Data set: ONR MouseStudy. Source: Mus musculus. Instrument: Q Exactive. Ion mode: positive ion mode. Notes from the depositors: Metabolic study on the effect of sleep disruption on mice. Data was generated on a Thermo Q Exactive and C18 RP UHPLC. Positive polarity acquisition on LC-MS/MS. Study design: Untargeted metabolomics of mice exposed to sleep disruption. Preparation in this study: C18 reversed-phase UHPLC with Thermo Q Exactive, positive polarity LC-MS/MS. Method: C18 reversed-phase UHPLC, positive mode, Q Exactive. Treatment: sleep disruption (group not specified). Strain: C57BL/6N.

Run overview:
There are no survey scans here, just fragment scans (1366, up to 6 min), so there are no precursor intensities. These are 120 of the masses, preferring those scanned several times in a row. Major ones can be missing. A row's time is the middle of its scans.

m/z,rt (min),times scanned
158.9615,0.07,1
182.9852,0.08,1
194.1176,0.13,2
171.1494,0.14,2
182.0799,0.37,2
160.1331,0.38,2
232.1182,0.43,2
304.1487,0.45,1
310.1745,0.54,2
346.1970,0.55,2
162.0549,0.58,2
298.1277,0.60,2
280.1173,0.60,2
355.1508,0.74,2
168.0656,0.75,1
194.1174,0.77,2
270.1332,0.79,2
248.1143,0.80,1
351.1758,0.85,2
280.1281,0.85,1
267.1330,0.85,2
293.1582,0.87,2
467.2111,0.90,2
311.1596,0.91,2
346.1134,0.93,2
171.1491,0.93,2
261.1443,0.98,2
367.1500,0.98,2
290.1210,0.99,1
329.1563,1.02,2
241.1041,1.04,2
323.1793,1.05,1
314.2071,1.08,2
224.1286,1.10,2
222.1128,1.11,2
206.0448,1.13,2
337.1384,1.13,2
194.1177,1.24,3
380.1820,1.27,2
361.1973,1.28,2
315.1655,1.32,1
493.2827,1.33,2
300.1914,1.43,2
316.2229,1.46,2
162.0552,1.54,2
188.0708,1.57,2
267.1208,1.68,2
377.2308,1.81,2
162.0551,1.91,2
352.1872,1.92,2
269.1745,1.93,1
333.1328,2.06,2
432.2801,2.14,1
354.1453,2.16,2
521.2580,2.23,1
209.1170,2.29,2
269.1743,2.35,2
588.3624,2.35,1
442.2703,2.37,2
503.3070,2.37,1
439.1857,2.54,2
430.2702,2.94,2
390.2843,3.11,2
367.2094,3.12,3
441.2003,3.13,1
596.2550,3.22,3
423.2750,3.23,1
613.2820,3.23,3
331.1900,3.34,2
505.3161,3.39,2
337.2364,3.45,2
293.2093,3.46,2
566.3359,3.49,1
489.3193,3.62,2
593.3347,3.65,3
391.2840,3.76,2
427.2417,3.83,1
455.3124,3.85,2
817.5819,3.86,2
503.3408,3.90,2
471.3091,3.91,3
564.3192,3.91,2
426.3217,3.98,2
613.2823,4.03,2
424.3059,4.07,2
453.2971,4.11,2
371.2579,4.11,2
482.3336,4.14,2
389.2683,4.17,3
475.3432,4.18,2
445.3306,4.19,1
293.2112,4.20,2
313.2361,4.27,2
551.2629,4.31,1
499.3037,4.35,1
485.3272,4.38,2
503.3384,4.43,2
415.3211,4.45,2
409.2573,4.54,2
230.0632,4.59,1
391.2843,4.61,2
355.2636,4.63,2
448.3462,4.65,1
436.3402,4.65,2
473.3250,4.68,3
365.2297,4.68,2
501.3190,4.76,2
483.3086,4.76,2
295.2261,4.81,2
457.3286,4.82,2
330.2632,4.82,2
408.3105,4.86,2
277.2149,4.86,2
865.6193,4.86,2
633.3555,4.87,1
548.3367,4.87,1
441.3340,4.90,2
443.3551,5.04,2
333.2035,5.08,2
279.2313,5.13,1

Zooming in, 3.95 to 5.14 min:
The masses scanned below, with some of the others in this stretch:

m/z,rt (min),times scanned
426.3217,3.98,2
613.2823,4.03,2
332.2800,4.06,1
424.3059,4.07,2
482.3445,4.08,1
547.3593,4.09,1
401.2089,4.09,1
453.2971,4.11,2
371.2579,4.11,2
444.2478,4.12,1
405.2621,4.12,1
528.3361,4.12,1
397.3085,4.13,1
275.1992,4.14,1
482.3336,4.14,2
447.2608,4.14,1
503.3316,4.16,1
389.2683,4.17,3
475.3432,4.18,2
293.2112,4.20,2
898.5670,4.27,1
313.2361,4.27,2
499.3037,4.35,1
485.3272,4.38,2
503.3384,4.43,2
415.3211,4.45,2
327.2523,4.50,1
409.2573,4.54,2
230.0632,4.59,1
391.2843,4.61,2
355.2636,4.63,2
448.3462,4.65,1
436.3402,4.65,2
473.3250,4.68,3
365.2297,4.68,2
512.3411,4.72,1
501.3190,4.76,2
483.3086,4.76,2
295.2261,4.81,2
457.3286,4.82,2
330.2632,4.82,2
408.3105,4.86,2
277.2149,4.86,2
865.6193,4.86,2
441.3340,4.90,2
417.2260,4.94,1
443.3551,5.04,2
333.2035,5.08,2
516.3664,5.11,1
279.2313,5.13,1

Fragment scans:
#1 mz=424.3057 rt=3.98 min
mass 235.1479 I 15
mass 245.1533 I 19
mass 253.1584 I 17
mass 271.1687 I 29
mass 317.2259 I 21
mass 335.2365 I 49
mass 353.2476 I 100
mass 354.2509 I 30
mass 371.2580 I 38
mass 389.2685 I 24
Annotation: [M+NH4]+ of C24H38O5; best candidate, uncertain: 7-Ketodeoxycholic acid, CC(CCC(=O)O)C1CCC2C3C(=O)CC4CC(O)CCC4(C)C3CC(O)C12C. Confidence 0.66. Class: Steroids and steroid derivatives.
Fragment ions: 389.2685 = C24H37O4+ (loss of H2O + NH3); 371.2580 = C24H35O3+ (loss of 2 H2O + NH3); 353.2476 = C24H33O2+; 335.2365 = C24H31O+
Chance of each structure for C24H38O5 [M+NH4]+: 0.66 7-Ketodeoxycholic acid, CC(CCC(=O)O)C1CCC2C3C(=O)CC4CC(O)CCC4(C)C3CC(O)C12C; 0.34 none of these

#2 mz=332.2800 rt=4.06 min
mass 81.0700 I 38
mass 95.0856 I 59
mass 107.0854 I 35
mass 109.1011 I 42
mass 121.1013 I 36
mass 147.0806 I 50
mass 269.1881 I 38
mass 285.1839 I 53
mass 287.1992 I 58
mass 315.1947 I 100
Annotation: Tentative composition C18H38NO4+. Confidence 0.56.
Fragment ions: 147.0806 = C10H11O+; 109.1011 = C8H13+; 107.0854 = C8H11+; 95.0856 = C7H11+; 81.0700 = C6H9+

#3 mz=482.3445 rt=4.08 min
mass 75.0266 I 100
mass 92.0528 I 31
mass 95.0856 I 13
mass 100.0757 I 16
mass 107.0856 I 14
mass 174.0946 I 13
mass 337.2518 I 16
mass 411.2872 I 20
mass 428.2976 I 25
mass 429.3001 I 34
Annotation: Ion C27H48NO6+, likely [M+NH4]+ of C27H44O6; structure open. Confidence 0.75. Class: Steroids and steroid derivatives. A better scan would help confirm this.
Fragment ions: 429.3001 = C27H41O4+ (loss of 2 H2O + NH3); 411.2872 = C27H39O3+; 337.2518 = C24H33O+; 107.0856 = C8H11+; 95.0856 = C7H11+

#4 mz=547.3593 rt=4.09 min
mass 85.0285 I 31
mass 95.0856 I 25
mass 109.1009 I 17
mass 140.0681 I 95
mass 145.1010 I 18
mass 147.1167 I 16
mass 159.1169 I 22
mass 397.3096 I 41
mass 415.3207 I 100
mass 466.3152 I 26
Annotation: Fragments with one fitting formula: 159.1169 C12H15+, 147.1167 C11H15+, 145.1010 C11H13+, 109.1009 C8H13+, 95.0856 C7H11+, 85.0285 C4H5O2+.

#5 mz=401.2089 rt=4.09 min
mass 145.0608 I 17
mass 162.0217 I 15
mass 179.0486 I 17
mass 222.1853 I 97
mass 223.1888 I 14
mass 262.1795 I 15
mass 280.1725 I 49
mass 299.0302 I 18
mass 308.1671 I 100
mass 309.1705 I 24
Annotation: Ion C19H33N2O5S+, likely [M+H]+ of C19H32N2O5S; structure open. Confidence 0.79. Class: Carboxylic acids and derivatives.
Fragment ions: 308.1671 = C17H26NO2S+ (loss of C2H7NO3); 280.1725 = C16H26NOS+ (loss of C3H7NO4); 262.1795 = C16H24NO2+ (loss of C3H9NO3S); 222.1853 = C14H24NO+ (loss of C5H9NO4S); 162.0217 = C5H8NO3S+; 145.0608 = C5H9N2O3+

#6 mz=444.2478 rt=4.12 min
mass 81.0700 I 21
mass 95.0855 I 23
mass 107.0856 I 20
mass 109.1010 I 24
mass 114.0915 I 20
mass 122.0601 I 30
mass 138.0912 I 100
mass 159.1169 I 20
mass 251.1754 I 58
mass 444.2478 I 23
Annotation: Fragments with one fitting formula: 159.1169 C12H15+, 122.0601 C7H8NO+, 114.0915 C6H12NO+, 109.1010 C8H13+, 107.0856 C8H11+, 95.0855 C7H11+, 81.0700 C6H9+. Formula candidates: C24H34N3O5+, score 0.10.

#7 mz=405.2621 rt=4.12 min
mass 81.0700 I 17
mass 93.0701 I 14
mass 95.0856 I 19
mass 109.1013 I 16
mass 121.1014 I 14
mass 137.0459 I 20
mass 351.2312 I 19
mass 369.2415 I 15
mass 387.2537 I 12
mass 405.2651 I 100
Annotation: Neutral losses: 2 H2O to 369.2415, 3 H2O to 351.2312. Fragments with one fitting formula: 109.1013 C8H13+, 95.0856 C7H11+, 93.0701 C7H9+, 81.0700 C6H9+.

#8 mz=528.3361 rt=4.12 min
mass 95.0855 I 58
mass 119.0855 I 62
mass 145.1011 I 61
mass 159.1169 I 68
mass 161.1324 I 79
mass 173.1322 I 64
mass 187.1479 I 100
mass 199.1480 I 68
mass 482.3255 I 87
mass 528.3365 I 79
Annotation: Tentative composition C28H50NO6S+. Confidence 0.73. Class: Steroids and steroid derivatives.
Fragment ions: 528.3365 = C28H50NO6S+ (precursor); 199.1480 = C15H19+; 187.1479 = C14H19+; 173.1322 = C13H17+; 161.1324 = C12H17+; 159.1169 = C12H15+; 145.1011 = C11H13+; 119.0855 = C9H11+; 95.0855 = C7H11+

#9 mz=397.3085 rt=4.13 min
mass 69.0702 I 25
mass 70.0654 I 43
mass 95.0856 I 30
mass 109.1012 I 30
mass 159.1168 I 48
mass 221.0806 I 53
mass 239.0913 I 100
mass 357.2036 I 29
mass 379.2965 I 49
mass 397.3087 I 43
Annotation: Fragments with one fitting formula: 159.1168 C12H15+, 109.1012 C8H13+, 95.0856 C7H11+, 70.0654 C4H8N+, 69.0702 C5H9+. Possible markers: 70.0654 (proline immonium).

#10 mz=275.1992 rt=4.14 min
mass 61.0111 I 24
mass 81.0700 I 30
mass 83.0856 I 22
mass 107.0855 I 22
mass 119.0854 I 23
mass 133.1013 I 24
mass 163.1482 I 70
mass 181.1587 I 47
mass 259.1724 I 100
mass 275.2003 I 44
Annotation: The ion is C18H27O2+. Confidence 1.00.
Fragment ions: 275.2003 = C18H27O2+ (precursor); 181.1587 = C12H21O+ (loss of C6H6O); 163.1482 = C12H19+ (loss of C6H8O2); 119.0854 = C9H11+ (loss of C9H16O2); 107.0855 = C8H11+ (loss of C10H16O2); 83.0856 = C6H11+ (loss of C12H16O2); 81.0700 = C6H9+ (loss of C12H18O2)

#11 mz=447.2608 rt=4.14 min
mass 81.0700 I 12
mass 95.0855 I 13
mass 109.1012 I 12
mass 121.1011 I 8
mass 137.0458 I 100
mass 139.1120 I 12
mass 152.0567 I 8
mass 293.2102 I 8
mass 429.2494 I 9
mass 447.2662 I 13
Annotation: Fragments with one fitting formula: 139.1120 C9H15O+, 109.1012 C8H13+, 95.0855 C7H11+, 81.0700 C6H9+. Formula candidates: C23H35N4O5+, score 0.34.

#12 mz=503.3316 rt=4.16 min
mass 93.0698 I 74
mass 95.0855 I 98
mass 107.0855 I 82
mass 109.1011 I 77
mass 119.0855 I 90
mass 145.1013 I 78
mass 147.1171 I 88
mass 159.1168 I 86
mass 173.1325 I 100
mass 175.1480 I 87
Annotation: Formula candidates: C25H47N2O8+, score 0.65. The first would be C25H46N2O8 as [M+H]+. Under C25H47N2O8+: assigned ions: 175.1480 C13H19+, 173.1325 C13H17+, 159.1168 C12H15+, 147.1171 C11H15+, 145.1013 C11H13+, 119.0855 C9H11+, 109.1011 C8H13+, 107.0855 C8H11+, 95.0855 C7H11+, 93.0698 C7H9+.

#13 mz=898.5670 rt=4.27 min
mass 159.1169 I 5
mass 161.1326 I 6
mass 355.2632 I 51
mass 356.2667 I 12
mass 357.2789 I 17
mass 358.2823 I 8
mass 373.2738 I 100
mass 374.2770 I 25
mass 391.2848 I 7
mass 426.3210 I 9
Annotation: Fragments with one fitting formula: 161.1326 C12H17+, 159.1169 C12H15+.

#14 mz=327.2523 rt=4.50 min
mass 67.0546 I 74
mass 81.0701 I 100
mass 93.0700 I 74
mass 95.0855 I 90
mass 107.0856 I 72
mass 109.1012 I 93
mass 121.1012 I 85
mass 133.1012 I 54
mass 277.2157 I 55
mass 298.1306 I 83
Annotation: Ion C19H35O4+, likely [M+H]+ of C19H34O4; structure open. Confidence 0.79.
Fragment ions: 277.2157 = C18H29O2+; 109.1012 = C8H13+; 107.0856 = C8H11+; 95.0855 = C7H11+; 93.0700 = C7H9+; 81.0701 = C6H9+; 67.0546 = C5H7+

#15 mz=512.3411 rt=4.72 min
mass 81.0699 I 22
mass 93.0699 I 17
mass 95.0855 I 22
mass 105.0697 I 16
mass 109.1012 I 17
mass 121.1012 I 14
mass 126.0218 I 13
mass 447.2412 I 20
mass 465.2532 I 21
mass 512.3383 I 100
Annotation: Fragments with one fitting formula: 109.1012 C8H13+, 105.0697 C8H9+, 95.0855 C7H11+, 93.0699 C7H9+, 81.0699 C6H9+.

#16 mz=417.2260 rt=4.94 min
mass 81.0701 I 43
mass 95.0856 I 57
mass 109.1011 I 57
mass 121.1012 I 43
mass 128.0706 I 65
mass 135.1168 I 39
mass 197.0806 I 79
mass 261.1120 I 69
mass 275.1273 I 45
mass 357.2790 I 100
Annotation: Fragments with one fitting formula: 135.1168 C10H15+, 109.1011 C8H13+, 95.0856 C7H11+, 81.0701 C6H9+.

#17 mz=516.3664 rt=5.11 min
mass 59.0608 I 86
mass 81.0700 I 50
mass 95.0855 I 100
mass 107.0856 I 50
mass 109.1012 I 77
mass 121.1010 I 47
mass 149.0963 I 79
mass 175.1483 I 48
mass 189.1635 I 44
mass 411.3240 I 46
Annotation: Tentative composition C31H50NO5+. Confidence 0.70.
Fragment ions: 411.3240 = C28H43O2+ (loss of C3H7NO3); 189.1635 = C14H21+; 175.1483 = C13H19+; 149.0963 = C10H13O+; 109.1012 = C8H13+; 107.0856 = C8H11+; 95.0855 = C7H11+; 81.0700 = C6H9+

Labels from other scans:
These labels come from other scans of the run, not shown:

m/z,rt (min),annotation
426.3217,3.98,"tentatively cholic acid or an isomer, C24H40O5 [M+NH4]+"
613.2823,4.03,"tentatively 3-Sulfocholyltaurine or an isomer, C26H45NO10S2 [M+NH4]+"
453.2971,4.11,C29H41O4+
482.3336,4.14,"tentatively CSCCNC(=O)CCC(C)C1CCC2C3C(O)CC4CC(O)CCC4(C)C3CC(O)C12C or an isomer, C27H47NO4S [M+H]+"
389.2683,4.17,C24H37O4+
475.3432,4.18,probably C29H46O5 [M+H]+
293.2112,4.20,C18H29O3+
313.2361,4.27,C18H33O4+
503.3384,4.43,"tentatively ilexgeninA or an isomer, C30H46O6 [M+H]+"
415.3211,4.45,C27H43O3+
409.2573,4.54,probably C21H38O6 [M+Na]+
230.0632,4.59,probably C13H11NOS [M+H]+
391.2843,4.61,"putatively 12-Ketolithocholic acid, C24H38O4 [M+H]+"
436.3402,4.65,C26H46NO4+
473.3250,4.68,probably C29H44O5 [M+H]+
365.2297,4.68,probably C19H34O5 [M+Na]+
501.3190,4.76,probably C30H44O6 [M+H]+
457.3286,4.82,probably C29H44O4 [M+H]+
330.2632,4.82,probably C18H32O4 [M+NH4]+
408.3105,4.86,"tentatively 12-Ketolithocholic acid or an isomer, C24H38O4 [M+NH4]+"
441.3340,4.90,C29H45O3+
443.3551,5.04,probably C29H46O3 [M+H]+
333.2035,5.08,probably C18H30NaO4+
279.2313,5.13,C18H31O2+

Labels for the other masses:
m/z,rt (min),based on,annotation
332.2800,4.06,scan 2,tentatively C18H38NO4+
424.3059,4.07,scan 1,"tentatively 7-Ketodeoxycholic acid, C24H38O5 [M+NH4]+"
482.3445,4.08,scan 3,probably C27H44O6 [M+NH4]+
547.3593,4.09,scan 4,unlabelled
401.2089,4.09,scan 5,probably C19H32N2O5S [M+H]+
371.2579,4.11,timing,probably [M+H-2H2O]+ of the molecule that gives 424.3059 (tentatively 7-Ketodeoxycholic acid)
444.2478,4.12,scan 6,unlabelled
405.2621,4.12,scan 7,unlabelled
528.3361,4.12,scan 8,tentatively C28H50NO6S+
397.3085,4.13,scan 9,unlabelled
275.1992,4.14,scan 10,C18H27O2+
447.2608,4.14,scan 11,unlabelled
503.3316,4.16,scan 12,unlabelled
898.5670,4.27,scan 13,unlabelled
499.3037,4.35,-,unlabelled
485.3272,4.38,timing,probably [M+H-H2O]+ of the molecule that gives 503.3384 (tentatively ilexgeninA or an isomer)
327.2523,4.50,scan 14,probably C19H34O4 [M+H]+
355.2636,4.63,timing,probably [M+H-2H2O]+ of the molecule that gives 391.2843 (putatively 12-Ketolithocholic acid)
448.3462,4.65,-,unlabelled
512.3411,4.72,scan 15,unlabelled
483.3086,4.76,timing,probably [M+H-H2O]+ of the molecule that gives 501.3190 (C30H44O6)
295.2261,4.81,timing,probably [M+H-H2O]+ of the molecule that gives 330.2632 (C18H32O4)
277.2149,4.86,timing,probably [M+H-2H2O]+ of the molecule that gives 330.2632 (C18H32O4)
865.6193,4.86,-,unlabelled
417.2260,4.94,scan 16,unlabelled
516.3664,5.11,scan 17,tentatively C31H50NO5+

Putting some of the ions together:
- At 4.07 min, 2 masses probably come from one molecule, tentatively 7-Ketodeoxycholic acid (C24H38O5): 424.3059 [M+NH4]+ and 371.2579 [M+H-2H2O]+.
- At 4.43 min, 2 masses probably come from one molecule, tentatively ilexgeninA or an isomer (C30H46O6): 503.3384 [M+H]+ and 485.3272 [M+H-H2O]+.
- At 4.61 min, 2 masses probably come from one molecule, putatively 12-Ketolithocholic acid (C24H38O4): 391.2843 [M+H]+ and 355.2636 [M+H-2H2O]+.
- At 4.76 min, 2 masses probably come from one molecule, C30H44O6: 501.3190 [M+H]+ and 483.3086 [M+H-H2O]+.
- At 4.82 min, 3 masses probably come from one molecule, C18H32O4: 330.2632 [M+NH4]+, 295.2261 [M+H-H2O]+ and 277.2149 [M+H-2H2O]+.